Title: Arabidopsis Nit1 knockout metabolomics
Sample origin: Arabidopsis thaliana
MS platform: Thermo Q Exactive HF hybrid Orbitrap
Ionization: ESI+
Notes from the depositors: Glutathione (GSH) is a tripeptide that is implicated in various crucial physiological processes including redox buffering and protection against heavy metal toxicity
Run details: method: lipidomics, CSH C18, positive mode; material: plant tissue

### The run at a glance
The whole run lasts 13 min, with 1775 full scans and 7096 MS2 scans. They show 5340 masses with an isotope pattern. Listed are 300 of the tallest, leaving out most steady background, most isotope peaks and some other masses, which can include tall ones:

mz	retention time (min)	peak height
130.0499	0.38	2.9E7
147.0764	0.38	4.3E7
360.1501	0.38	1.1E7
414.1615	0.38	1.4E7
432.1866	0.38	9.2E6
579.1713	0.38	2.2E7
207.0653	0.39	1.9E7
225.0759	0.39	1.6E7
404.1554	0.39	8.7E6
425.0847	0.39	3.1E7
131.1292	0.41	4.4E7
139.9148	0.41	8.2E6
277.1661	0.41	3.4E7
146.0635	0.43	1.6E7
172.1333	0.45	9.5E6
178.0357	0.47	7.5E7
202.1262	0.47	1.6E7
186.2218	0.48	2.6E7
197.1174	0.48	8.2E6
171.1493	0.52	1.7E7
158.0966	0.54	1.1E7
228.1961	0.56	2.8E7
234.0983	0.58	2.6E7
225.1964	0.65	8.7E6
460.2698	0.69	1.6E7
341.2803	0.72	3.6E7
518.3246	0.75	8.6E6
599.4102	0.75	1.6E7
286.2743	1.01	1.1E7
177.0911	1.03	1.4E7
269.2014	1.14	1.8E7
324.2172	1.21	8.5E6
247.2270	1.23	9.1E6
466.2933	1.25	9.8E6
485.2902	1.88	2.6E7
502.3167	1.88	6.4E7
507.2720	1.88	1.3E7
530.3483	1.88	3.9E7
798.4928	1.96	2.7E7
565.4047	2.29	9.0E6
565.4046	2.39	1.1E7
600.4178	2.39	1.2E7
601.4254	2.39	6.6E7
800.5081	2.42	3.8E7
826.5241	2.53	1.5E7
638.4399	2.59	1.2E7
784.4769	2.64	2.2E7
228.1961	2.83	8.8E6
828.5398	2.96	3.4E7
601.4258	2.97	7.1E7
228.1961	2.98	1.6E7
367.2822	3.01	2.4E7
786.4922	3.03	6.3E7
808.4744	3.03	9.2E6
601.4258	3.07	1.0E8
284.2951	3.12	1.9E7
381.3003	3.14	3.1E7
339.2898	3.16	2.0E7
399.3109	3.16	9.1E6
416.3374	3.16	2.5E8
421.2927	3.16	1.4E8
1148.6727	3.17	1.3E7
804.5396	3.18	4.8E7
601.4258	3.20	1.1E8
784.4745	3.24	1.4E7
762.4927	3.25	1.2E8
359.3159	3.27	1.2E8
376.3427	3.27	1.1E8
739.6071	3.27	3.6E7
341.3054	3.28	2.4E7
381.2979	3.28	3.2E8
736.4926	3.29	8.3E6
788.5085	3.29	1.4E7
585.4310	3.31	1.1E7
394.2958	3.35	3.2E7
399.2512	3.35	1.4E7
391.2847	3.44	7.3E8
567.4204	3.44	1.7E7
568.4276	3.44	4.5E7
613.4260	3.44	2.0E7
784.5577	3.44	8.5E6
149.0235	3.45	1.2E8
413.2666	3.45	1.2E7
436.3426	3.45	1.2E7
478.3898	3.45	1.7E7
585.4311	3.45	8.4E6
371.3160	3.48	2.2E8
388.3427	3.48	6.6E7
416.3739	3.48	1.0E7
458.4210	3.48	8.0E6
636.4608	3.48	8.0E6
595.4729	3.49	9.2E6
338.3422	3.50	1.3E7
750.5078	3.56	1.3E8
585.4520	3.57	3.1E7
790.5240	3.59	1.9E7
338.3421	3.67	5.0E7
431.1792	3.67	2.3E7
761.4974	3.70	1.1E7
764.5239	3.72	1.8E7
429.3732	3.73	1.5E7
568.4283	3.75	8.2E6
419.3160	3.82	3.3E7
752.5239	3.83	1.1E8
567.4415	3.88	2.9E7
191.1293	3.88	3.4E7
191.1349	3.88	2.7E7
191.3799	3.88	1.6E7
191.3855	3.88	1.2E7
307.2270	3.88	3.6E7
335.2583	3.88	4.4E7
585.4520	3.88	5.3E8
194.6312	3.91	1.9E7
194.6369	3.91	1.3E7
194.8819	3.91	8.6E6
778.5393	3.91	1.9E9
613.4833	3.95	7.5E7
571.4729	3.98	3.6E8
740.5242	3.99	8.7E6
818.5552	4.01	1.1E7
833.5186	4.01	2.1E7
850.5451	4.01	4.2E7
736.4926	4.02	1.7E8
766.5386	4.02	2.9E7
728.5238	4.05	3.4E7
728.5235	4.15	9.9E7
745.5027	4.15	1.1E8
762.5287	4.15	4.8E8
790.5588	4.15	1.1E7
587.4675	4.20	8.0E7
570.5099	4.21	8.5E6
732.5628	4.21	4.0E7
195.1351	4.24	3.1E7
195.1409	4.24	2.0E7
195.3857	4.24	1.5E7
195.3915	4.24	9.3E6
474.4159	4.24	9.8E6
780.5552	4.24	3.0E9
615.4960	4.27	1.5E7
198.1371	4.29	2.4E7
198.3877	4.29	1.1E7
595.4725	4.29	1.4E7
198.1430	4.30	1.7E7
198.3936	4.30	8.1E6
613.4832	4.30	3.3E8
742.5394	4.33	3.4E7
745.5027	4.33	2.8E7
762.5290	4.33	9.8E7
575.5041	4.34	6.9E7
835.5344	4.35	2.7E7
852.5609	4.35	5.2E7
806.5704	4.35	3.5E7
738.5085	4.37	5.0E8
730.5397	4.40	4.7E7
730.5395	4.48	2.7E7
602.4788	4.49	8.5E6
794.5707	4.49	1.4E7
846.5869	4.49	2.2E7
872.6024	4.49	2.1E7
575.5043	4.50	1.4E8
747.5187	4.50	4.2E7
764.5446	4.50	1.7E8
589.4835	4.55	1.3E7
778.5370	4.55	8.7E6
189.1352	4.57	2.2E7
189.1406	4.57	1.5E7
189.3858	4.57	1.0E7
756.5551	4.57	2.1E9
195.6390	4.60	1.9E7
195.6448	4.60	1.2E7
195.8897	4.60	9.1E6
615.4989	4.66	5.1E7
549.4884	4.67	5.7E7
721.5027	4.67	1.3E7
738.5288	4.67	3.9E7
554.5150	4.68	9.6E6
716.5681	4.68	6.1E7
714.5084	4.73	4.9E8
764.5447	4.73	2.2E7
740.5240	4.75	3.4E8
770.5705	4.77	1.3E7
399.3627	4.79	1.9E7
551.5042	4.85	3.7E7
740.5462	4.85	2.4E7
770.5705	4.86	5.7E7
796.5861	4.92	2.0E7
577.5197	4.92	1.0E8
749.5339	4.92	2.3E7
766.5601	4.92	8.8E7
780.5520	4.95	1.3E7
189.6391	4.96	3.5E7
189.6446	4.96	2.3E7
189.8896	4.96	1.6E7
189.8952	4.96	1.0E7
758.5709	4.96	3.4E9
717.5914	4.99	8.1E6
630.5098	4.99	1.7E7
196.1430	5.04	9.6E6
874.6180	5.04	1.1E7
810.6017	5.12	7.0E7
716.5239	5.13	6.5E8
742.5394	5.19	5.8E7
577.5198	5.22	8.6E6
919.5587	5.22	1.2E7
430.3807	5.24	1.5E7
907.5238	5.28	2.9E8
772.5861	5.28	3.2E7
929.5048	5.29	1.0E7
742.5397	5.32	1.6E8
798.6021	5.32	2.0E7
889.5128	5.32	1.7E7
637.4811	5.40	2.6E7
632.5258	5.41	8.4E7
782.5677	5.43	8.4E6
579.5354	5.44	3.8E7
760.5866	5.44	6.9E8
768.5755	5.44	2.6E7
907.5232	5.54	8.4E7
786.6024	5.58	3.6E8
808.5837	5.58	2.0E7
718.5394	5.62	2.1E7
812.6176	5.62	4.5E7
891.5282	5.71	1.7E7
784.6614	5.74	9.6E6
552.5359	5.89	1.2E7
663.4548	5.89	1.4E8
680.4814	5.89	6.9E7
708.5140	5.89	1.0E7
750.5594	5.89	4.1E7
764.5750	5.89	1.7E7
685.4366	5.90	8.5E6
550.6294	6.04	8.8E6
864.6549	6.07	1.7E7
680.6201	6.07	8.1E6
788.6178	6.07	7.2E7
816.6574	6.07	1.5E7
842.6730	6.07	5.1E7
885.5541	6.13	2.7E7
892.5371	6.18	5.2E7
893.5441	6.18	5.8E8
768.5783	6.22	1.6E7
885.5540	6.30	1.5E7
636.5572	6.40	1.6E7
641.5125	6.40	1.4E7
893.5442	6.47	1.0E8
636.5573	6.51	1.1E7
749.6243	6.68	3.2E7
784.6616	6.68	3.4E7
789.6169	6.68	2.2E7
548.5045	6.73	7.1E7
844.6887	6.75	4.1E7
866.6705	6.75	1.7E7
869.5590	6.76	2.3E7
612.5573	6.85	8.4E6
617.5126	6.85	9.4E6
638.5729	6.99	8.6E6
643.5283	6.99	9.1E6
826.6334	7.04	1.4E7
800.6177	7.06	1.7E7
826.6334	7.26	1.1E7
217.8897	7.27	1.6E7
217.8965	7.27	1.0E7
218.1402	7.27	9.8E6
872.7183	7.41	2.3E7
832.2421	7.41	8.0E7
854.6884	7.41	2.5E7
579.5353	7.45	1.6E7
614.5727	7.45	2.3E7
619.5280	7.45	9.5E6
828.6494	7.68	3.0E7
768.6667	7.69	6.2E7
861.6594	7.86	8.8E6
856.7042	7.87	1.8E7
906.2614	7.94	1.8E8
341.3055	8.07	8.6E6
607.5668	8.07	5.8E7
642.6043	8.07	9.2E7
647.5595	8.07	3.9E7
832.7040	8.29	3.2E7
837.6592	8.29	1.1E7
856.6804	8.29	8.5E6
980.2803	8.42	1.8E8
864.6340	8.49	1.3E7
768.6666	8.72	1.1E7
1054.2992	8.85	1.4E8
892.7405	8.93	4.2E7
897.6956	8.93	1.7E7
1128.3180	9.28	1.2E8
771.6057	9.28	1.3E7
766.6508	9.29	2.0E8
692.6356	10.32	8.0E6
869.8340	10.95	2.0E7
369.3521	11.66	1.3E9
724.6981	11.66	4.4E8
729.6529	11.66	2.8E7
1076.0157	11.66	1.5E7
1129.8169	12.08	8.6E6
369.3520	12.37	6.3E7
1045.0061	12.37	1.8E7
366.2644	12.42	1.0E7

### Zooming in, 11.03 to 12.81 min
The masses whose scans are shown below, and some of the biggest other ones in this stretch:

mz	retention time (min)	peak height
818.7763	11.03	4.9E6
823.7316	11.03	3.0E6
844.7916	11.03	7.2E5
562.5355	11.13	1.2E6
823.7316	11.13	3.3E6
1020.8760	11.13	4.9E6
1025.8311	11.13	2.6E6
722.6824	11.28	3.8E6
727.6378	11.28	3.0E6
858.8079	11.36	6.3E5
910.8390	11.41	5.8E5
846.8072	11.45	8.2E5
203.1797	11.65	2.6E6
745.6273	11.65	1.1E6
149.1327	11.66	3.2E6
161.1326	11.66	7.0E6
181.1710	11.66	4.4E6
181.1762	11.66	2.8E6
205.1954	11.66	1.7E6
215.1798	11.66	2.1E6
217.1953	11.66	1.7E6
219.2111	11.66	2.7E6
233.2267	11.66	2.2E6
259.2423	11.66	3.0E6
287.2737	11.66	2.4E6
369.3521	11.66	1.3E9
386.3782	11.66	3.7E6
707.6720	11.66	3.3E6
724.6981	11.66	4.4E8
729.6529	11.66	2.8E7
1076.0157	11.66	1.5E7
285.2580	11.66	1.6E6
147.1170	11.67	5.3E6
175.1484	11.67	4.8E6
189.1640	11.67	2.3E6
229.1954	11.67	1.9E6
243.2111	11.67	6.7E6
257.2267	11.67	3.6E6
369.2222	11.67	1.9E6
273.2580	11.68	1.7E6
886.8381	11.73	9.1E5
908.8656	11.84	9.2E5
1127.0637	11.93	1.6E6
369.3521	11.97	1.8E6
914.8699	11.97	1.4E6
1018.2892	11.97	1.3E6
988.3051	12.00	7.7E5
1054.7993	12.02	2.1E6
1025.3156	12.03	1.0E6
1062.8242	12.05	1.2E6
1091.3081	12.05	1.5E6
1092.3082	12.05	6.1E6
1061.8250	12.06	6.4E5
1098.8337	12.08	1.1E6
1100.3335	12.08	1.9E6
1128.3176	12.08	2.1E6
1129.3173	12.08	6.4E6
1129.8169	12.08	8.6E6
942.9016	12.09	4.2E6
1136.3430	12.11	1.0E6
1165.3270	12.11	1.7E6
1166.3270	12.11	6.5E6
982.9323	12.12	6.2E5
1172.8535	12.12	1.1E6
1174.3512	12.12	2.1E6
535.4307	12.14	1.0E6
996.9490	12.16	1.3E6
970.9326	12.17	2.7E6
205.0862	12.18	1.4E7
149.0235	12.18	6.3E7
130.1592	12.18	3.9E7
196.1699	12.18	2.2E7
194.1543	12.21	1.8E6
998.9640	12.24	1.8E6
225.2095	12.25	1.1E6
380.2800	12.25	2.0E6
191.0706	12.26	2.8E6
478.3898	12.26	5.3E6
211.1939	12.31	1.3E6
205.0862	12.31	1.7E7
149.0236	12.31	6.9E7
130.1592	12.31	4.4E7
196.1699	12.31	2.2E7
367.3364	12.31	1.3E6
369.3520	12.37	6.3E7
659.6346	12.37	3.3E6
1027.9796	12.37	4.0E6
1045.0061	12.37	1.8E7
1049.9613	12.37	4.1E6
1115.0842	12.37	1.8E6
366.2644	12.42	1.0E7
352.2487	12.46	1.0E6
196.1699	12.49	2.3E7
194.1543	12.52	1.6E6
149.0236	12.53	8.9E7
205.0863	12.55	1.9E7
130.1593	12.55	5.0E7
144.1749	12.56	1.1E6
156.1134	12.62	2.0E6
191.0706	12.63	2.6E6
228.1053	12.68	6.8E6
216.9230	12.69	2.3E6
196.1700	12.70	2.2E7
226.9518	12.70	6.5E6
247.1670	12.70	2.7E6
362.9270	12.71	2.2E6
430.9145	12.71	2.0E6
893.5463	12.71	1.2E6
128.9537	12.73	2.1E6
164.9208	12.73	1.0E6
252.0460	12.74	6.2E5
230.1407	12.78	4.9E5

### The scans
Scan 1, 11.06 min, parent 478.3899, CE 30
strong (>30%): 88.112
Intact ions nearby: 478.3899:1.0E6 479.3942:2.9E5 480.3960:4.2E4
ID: Best ion formula, uncertain: C29H52NO4+.
Annotated peaks:
  88.112 = C5H14N+

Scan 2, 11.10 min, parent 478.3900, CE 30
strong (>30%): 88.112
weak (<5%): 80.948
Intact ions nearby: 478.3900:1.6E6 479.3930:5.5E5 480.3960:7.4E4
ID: Best ion formula, uncertain: C29H52NO4+.
Annotated peaks:
  88.112 = C5H14N+

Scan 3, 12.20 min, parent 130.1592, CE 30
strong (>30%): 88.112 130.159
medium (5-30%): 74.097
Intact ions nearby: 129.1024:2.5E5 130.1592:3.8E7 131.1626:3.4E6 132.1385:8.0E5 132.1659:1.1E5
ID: Ion formula C8H20N+; adduct and structure open. Likely class: Organonitrogen compounds.
Annotated peaks:
  74.097 = C4H12N+
  88.112 = C5H14N+
  130.159 = C8H20N+ (precursor)

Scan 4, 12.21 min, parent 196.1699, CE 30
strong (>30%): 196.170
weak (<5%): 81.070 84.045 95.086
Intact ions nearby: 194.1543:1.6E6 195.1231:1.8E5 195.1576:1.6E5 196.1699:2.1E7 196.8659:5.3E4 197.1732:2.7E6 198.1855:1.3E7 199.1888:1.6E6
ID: Ion formula C12H22NO+; adduct and structure open.
Annotated peaks:
  81.070 = C6H9+
  84.045 = C4H6NO+
  95.086 = C7H11+
  196.170 = C12H22NO+ (precursor)

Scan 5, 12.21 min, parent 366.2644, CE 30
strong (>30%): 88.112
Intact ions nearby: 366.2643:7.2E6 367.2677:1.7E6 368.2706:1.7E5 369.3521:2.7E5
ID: Ion formula C21H36NO4+; adduct and structure open.
Annotated peaks:
  88.112 = C5H14N+
Ranked candidates for C21H32O4 [M+NH4]+:
  0.10 CC(=O)C1(O)CCC2C3CCC4CC(O)CCC4(C)C3C(=O)CC21C
  0.90 something else

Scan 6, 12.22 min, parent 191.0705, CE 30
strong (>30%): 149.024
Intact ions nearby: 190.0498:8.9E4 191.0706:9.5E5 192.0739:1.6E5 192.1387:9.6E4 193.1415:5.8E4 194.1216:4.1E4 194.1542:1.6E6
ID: Ion formula C11H11O3+; adduct and structure open.
Annotated peaks:
  149.024 = C8H5O3+
Ranked candidates for C11H12O4 [M+H-H2O]+:
  0.30 2-propoxycarbonylbenzoic acid, CCCOC(=O)c1ccccc1C(=O)O
  0.70 something else

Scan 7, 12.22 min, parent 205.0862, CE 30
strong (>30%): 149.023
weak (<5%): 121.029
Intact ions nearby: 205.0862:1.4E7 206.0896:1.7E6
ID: Ion formula C12H13O3+; adduct and structure open.
Annotated peaks:
  149.023 = C8H5O3+

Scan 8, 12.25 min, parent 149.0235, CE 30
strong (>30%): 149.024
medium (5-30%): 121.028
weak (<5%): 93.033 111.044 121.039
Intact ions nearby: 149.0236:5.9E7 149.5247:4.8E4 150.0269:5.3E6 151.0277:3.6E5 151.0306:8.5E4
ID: Ion formula C8H5O3+; adduct and structure open.
Annotated peaks:
  93.033 = C6H5O+
  121.028 = C7H5O2+
  149.024 = C8H5O3+ (precursor)

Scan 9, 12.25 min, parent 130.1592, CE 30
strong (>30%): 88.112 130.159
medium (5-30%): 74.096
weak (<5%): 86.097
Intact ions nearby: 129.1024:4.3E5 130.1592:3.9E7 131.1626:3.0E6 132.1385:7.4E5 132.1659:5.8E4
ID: Ion formula C8H20N+; adduct and structure open. Likely class: Organonitrogen compounds.
Annotated peaks:
  74.096 = C4H12N+
  88.112 = C5H14N+
  130.159 = C8H20N+ (precursor)

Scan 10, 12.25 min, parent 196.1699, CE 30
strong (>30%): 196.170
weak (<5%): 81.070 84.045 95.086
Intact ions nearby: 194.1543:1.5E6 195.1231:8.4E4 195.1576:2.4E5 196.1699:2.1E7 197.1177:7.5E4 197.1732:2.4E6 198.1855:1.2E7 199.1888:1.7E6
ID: Ion formula C12H22NO+; adduct and structure open.
Annotated peaks:
  81.070 = C6H9+
  84.045 = C4H6NO+
  95.086 = C7H11+
  196.170 = C12H22NO+ (precursor)

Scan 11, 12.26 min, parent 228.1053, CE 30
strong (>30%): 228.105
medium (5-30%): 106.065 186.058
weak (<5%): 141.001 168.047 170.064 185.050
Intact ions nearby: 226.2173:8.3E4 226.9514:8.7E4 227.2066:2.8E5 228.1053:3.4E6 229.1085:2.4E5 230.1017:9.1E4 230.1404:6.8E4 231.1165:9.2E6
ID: C11H18NO2S+ fits the precursor's mass; [M+H]+ of C11H17NO2S. Structure not assigned.
Annotated peaks:
  106.065 = C7H8N+
  141.001 = C6H5O2S+
  170.064 = C8H12NOS+
  185.050 = C8H11NO2S+•
  186.058 = C8H12NO2S+
  228.105 = C11H18NO2S+ (precursor)

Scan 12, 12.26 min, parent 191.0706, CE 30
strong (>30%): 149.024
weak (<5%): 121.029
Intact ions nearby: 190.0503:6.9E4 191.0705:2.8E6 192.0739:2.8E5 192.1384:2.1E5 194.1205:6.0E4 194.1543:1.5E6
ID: Ion formula C11H11O3+; adduct and structure open.
Annotated peaks:
  149.024 = C8H5O3+
Ranked candidates for C11H12O4 [M+H-H2O]+:
  0.30 2-propoxycarbonylbenzoic acid, CCCOC(=O)c1ccccc1C(=O)O
  0.70 something else

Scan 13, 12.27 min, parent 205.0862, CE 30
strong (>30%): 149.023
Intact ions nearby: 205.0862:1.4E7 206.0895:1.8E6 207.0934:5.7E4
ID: Ion formula C12H13O3+; adduct and structure open.
Annotated peaks:
  149.023 = C8H5O3+

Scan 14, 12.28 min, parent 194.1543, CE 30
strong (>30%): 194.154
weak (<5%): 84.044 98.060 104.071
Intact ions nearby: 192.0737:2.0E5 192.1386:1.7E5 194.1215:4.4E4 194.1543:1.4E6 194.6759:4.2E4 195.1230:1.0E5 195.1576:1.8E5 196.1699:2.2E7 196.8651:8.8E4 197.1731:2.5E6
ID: Ion formula C12H20NO+; adduct and structure open.
Annotated peaks:
  84.044 = C4H6NO+
  98.060 = C5H8NO+
  194.154 = C12H20NO+ (precursor)

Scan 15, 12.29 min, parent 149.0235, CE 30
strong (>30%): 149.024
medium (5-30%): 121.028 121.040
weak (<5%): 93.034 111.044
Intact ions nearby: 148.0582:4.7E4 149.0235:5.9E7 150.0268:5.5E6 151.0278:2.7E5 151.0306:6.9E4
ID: Ion formula C8H5O3+; adduct and structure open.
Annotated peaks:
  93.034 = C6H5O+
  121.028 = C7H5O2+
  149.024 = C8H5O3+ (precursor)

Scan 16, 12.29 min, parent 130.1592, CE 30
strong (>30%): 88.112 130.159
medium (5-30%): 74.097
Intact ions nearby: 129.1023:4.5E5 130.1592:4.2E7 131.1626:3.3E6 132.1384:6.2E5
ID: Ion formula C8H20N+; adduct and structure open. Likely class: Organonitrogen compounds.
Annotated peaks:
  74.097 = C4H12N+
  88.112 = C5H14N+
  130.159 = C8H20N+ (precursor)

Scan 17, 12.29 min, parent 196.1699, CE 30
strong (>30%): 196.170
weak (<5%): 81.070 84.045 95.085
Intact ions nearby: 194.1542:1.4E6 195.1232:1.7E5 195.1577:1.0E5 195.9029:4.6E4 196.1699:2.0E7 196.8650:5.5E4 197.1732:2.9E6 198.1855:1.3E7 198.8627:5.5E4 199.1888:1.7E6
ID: Ion formula C12H22NO+; adduct and structure open.
Annotated peaks:
  81.070 = C6H9+
  84.045 = C4H6NO+
  95.085 = C7H11+
  196.170 = C12H22NO+ (precursor)

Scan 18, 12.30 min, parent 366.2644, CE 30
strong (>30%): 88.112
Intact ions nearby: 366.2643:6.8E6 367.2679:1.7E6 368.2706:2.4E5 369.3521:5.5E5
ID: Ion formula C21H36NO4+; adduct and structure open.
Annotated peaks:
  88.112 = C5H14N+
Ranked candidates for C21H32O4 [M+NH4]+:
  0.11 CC(=O)C1(O)CCC2C3CCC4CC(O)CCC4(C)C3C(=O)CC21C
  0.89 something else

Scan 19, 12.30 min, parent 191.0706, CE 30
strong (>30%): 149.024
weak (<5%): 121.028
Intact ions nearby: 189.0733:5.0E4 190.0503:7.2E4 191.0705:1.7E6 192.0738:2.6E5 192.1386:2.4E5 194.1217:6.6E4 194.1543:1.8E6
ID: Ion formula C11H11O3+; adduct and structure open.
Annotated peaks:
  149.024 = C8H5O3+
Ranked candidates for C11H12O4 [M+H-H2O]+:
  0.40 2-propoxycarbonylbenzoic acid, CCCOC(=O)c1ccccc1C(=O)O
  0.60 something else

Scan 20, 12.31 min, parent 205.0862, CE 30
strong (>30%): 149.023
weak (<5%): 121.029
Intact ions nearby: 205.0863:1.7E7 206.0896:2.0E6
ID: Ion formula C12H13O3+; adduct and structure open.
Annotated peaks:
  149.023 = C8H5O3+

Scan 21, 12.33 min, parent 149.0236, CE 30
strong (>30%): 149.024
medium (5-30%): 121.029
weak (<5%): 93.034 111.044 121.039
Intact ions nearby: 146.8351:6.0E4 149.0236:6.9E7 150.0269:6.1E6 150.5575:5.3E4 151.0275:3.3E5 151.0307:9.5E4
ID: Ion formula C8H5O3+; adduct and structure open.
Annotated peaks:
  93.034 = C6H5O+
  121.029 = C7H5O2+
  149.024 = C8H5O3+ (precursor)

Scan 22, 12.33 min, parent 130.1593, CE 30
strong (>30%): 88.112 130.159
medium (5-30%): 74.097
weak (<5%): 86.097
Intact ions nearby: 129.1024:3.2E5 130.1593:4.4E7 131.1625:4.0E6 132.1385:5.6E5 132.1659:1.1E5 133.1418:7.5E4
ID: Ion formula C8H20N+; adduct and structure open. Likely class: Organonitrogen compounds.
Annotated peaks:
  74.097 = C4H12N+
  88.112 = C5H14N+
  130.159 = C8H20N+ (precursor)

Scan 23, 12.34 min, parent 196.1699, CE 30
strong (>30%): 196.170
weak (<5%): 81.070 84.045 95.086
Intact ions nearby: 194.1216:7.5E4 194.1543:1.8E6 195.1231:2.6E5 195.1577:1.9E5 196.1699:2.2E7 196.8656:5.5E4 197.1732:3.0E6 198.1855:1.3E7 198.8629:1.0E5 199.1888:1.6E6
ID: Ion formula C12H22NO+; adduct and structure open.
Annotated peaks:
  81.070 = C6H9+
  84.045 = C4H6NO+
  95.086 = C7H11+
  196.170 = C12H22NO+ (precursor)

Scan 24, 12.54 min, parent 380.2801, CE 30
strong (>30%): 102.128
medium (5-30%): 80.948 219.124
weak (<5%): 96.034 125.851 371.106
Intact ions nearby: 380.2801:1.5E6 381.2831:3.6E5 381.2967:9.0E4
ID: Ion formula C22H38NO4+; adduct and structure open.
Annotated peaks:
  102.128 = C6H16N+

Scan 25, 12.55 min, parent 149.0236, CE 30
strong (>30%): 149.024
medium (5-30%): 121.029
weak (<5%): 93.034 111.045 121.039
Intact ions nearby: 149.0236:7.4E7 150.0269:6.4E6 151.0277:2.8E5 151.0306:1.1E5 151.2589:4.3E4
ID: Ion formula C8H5O3+; adduct and structure open.
Annotated peaks:
  93.034 = C6H5O+
  121.029 = C7H5O2+
  149.024 = C8H5O3+ (precursor)

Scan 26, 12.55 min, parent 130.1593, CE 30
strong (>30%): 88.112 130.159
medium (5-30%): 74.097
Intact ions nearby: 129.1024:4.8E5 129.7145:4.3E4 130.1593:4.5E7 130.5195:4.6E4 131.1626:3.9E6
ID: Ion formula C8H20N+; adduct and structure open. Likely class: Organonitrogen compounds.
Annotated peaks:
  74.097 = C4H12N+
  88.112 = C5H14N+
  130.159 = C8H20N+ (precursor)

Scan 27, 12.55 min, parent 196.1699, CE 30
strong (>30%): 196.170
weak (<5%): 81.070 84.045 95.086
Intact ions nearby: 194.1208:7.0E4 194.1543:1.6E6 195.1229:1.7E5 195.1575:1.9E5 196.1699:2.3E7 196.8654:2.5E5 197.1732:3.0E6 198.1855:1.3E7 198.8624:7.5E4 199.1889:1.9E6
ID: Ion formula C12H22NO+; adduct and structure open.
Annotated peaks:
  81.070 = C6H9+
  84.045 = C4H6NO+
  95.086 = C7H11+
  196.170 = C12H22NO+ (precursor)

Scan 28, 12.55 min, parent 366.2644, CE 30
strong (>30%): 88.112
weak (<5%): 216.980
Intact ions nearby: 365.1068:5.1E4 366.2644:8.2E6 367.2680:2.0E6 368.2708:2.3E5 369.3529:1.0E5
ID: Ion formula C21H36NO4+; adduct and structure open.
Annotated peaks:
  88.112 = C5H14N+
Ranked candidates for C21H32O4 [M+NH4]+:
  0.11 CC(=O)C1(O)CCC2C3CCC4CC(O)CCC4(C)C3C(=O)CC21C
  0.89 something else

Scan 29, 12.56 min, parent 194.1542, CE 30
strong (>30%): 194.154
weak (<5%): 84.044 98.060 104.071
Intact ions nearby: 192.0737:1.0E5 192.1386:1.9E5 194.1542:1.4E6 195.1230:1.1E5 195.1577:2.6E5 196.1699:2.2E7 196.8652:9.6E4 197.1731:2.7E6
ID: Ion formula C12H20NO+; adduct and structure open.
Annotated peaks:
  84.044 = C4H6NO+
  98.060 = C5H8NO+
  194.154 = C12H20NO+ (precursor)

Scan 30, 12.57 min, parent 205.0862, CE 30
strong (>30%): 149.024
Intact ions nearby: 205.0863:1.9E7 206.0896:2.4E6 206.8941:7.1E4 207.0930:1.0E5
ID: Ion formula C12H13O3+; adduct and structure open.
Annotated peaks:
  149.024 = C8H5O3+

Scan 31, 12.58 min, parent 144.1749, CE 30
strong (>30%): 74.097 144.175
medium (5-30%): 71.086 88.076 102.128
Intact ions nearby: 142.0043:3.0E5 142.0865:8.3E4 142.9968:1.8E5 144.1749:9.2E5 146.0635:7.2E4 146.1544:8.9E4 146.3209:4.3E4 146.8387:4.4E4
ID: Ion C9H22N+, likely [M+H]+ of C9H21N; structure open. Likely class: Organonitrogen compounds.
Annotated peaks:
  71.086 = C5H11+
  74.097 = C4H12N+
  102.128 = C6H16N+
  144.175 = C9H22N+ (precursor)

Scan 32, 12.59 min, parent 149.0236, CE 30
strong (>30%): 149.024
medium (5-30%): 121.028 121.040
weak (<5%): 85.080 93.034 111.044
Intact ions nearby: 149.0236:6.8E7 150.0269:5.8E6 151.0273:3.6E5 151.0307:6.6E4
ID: Ion formula C8H5O3+; adduct and structure open.
Annotated peaks:
  93.034 = C6H5O+
  121.028 = C7H5O2+
  149.024 = C8H5O3+ (precursor)

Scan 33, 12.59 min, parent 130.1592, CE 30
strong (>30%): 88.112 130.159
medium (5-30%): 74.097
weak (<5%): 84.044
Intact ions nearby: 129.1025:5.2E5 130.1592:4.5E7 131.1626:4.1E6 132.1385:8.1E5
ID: Ion formula C8H20N+; adduct and structure open. Likely class: Organonitrogen compounds.
Annotated peaks:
  74.097 = C4H12N+
  88.112 = C5H14N+
  130.159 = C8H20N+ (precursor)

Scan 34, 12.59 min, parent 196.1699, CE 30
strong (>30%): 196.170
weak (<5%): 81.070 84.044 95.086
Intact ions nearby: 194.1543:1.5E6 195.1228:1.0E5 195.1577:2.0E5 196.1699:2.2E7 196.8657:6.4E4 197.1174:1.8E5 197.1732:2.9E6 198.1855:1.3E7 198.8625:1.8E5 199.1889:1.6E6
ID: Ion formula C12H22NO+; adduct and structure open.
Annotated peaks:
  81.070 = C6H9+
  84.044 = C4H6NO+
  95.086 = C7H11+
  196.170 = C12H22NO+ (precursor)

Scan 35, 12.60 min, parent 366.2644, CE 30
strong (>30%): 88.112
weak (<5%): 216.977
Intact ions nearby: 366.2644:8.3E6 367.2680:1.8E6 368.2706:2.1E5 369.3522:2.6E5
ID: Ion formula C21H36NO4+; adduct and structure open.
Annotated peaks:
  88.112 = C5H14N+
Ranked candidates for C21H32O4 [M+NH4]+:
  0.11 CC(=O)C1(O)CCC2C3CCC4CC(O)CCC4(C)C3C(=O)CC21C
  0.89 something else

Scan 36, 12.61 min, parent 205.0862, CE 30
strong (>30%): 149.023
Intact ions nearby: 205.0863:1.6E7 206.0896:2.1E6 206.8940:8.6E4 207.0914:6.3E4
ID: Ion formula C12H13O3+; adduct and structure open.
Annotated peaks:
  149.023 = C8H5O3+

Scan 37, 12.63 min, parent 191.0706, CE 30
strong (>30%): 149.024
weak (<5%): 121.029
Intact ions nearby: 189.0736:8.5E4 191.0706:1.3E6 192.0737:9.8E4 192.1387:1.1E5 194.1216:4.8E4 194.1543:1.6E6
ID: Ion formula C11H11O3+; adduct and structure open.
Annotated peaks:
  149.024 = C8H5O3+
Ranked candidates for C11H12O4 [M+H-H2O]+:
  0.30 2-propoxycarbonylbenzoic acid, CCCOC(=O)c1ccccc1C(=O)O
  0.70 something else

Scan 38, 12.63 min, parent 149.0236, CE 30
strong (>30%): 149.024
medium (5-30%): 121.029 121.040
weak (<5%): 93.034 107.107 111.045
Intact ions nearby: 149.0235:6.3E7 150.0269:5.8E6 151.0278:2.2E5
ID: Ion formula C8H5O3+; adduct and structure open.
Annotated peaks:
  93.034 = C6H5O+
  121.029 = C7H5O2+
  149.024 = C8H5O3+ (precursor)

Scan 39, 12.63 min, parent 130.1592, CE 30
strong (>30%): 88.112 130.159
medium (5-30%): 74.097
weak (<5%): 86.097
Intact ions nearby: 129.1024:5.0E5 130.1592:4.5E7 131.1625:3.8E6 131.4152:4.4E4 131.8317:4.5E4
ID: Ion formula C8H20N+; adduct and structure open. Likely class: Organonitrogen compounds.
Annotated peaks:
  74.097 = C4H12N+
  88.112 = C5H14N+
  130.159 = C8H20N+ (precursor)

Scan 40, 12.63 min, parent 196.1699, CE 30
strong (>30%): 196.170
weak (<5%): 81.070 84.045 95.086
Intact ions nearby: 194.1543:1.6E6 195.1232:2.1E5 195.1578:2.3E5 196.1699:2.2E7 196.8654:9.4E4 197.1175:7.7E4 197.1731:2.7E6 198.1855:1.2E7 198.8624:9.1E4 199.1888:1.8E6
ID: Ion formula C12H22NO+; adduct and structure open.
Annotated peaks:
  81.070 = C6H9+
  84.045 = C4H6NO+
  95.086 = C7H11+
  196.170 = C12H22NO+ (precursor)

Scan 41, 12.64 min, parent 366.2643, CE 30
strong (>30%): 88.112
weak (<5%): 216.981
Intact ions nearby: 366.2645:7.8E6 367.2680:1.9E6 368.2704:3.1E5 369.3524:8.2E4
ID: Ion formula C21H36NO4+; adduct and structure open.
Annotated peaks:
  88.112 = C5H14N+
Ranked candidates for C21H32O4 [M+NH4]+:
  0.11 CC(=O)C1(O)CCC2C3CCC4CC(O)CCC4(C)C3C(=O)CC21C
  0.89 something else

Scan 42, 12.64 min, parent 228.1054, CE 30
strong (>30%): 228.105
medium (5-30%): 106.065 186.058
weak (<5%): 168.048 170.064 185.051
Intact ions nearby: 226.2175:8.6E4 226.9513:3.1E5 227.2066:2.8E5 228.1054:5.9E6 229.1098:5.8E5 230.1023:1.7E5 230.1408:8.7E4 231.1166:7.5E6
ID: Level 4: C11H17NO2S | [M+H]+.
Annotated peaks:
  106.065 = C7H8N+
  168.048 = C8H10NOS+
  170.064 = C8H12NOS+
  185.051 = C8H11NO2S+•
  186.058 = C8H12NO2S+
  228.105 = C11H18NO2S+ (precursor)

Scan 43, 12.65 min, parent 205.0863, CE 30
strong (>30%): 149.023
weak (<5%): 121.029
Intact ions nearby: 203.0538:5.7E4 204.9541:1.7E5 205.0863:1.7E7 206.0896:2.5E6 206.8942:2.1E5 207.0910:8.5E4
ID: Ion formula C12H13O3+; adduct and structure open.
Annotated peaks:
  149.023 = C8H5O3+
Ranked candidates:
  0.06 4-acetyl-2-prop-2-enoxybenzaldehyde, C=CCOc1cc(C(C)=O)ccc1C=O as [M+H]+
  0.04 Monobutyl phthalate, CCCCOC(=O)c1ccccc1C(=O)O as [M+H-H2O]+
  0.90 something else

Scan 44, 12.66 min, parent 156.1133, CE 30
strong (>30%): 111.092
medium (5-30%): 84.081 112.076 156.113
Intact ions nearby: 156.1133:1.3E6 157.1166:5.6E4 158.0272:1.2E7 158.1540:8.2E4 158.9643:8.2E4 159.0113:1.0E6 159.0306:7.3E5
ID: Ion formula C7H14N3O+; adduct and structure open. Likely class: Carboxylic acids and derivatives.
Annotated peaks:
  84.081 = C5H10N+
  111.092 = C6H11N2+
  112.076 = C6H10NO+
  156.113 = C7H14N3O+ (precursor)

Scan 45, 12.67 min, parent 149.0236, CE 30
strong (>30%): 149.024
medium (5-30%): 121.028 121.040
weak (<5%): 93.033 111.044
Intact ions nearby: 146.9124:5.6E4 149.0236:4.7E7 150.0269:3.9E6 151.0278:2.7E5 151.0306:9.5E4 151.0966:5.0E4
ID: Ion formula C8H5O3+; adduct and structure open.
Annotated peaks:
  93.033 = C6H5O+
  121.028 = C7H5O2+
  149.024 = C8H5O3+ (precursor)

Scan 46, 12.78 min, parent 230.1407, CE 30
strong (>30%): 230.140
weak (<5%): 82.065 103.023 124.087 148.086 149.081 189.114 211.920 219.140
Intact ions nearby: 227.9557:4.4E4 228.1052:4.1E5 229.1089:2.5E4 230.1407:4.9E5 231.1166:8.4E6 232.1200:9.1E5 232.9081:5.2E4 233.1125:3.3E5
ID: Ion formula C12H16N5+; adduct and structure open. Likely class: Diazines.
Annotated peaks:
  82.065 = C5H8N+
  124.087 = C6H10N3+
  148.086 = C8H10N3+
  189.114 = C10H13N4+
  230.140 = C12H16N5+ (precursor)

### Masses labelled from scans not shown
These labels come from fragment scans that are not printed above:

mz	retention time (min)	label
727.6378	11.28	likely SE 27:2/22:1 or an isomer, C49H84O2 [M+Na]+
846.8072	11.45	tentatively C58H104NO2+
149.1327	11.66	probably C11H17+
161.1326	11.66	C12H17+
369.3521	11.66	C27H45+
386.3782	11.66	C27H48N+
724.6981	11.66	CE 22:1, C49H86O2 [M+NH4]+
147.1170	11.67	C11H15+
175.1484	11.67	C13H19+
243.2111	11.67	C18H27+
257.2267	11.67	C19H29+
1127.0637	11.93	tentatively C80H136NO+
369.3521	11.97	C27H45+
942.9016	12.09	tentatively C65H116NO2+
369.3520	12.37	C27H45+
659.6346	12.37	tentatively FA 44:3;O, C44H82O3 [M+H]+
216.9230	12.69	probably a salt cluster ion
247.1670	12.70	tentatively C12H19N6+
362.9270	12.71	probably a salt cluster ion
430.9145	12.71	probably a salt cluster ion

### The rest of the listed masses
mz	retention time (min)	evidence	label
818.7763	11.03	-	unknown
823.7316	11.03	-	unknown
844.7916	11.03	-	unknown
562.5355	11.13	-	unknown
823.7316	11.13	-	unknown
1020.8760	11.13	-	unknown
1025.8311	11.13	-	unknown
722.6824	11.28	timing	probably [M+NH4]+ of the molecule that gives 727.6378 (likely SE 27:2/22:1 or an isomer)
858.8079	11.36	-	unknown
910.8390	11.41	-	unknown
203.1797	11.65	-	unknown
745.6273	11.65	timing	probably [M+K]+ of the molecule that gives 724.6981 (CE 22:1)
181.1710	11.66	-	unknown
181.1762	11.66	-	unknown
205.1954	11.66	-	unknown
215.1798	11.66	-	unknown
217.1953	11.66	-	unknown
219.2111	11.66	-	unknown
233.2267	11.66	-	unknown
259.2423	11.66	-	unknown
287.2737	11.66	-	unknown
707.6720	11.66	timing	probably [M+H]+ of the molecule that gives 724.6981 (CE 22:1)
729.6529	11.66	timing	probably [M+Na]+ of the molecule that gives 724.6981 (CE 22:1)
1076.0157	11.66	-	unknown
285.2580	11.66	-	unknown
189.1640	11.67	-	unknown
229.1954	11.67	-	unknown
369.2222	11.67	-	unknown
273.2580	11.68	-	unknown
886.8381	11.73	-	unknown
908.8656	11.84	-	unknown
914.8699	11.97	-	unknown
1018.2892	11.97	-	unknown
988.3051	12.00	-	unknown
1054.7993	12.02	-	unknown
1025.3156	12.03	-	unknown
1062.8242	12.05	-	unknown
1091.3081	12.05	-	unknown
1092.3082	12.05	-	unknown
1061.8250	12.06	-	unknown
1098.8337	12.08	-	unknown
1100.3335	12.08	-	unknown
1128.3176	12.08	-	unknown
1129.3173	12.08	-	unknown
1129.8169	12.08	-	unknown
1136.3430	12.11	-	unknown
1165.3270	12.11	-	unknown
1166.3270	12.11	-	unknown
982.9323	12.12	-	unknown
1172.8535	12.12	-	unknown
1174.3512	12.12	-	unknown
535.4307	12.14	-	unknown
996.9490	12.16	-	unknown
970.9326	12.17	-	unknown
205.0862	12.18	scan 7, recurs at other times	C12H13O3+ (perhaps background, or a peak's tail)
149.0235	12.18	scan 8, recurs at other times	C8H5O3+ (perhaps background, or a peak's tail)
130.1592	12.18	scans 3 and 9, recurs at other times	C8H20N+ (perhaps background, or a peak's tail)
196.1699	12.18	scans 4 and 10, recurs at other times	C12H22NO+ (perhaps background, or a peak's tail)
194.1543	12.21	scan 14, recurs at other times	C12H20NO+ (perhaps background, or a peak's tail)
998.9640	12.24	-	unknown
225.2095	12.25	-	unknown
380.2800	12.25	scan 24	C22H38NO4+
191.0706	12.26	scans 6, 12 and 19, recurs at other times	C11H11O3+ (perhaps background, or a peak's tail)
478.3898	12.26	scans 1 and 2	tentatively C29H52NO4+
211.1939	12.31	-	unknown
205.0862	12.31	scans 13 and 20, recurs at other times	C12H13O3+ (perhaps background, or a peak's tail)
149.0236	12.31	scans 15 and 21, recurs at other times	C8H5O3+ (perhaps background, or a peak's tail)
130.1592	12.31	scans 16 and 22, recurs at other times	C8H20N+ (perhaps background, or a peak's tail)
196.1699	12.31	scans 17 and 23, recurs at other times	C12H22NO+ (perhaps background, or a peak's tail)
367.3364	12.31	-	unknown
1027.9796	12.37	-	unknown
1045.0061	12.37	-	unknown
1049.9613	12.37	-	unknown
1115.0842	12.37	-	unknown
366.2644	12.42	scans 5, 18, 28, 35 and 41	C21H36NO4+
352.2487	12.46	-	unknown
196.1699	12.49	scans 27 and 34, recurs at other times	C12H22NO+ (perhaps background, or a peak's tail)
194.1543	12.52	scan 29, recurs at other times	C12H20NO+ (perhaps background, or a peak's tail)
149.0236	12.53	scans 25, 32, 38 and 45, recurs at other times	C8H5O3+ (perhaps background, or a peak's tail)
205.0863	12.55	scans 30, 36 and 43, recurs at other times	C12H13O3+ (perhaps background, or a peak's tail)
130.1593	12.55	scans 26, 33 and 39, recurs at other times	C8H20N+ (perhaps background, or a peak's tail)
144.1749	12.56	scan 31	probably C9H21N [M+H]+
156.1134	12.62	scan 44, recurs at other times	C7H14N3O+ (perhaps background, or a peak's tail)
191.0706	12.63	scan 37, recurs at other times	C11H11O3+ (perhaps background, or a peak's tail)
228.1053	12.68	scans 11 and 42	probably C11H17NO2S [M+H]+
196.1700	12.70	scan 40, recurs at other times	C12H22NO+ (perhaps background, or a peak's tail)
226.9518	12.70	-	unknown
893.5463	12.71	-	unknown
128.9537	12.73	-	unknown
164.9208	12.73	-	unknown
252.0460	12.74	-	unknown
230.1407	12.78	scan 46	C12H16N5+

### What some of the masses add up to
- At 11.28 min, 2 masses probably come from one molecule, likely SE 27:2/22:1 or an isomer (C49H84O2): 727.6378 [M+Na]+ and 722.6824 [M+NH4]+.
- At 11.66 min, 4 masses probably come from one molecule, CE 22:1 (C49H86O2): 724.6981 [M+NH4]+, 707.6720 [M+H]+, 729.6529 [M+Na]+ and 745.6273 [M+K]+.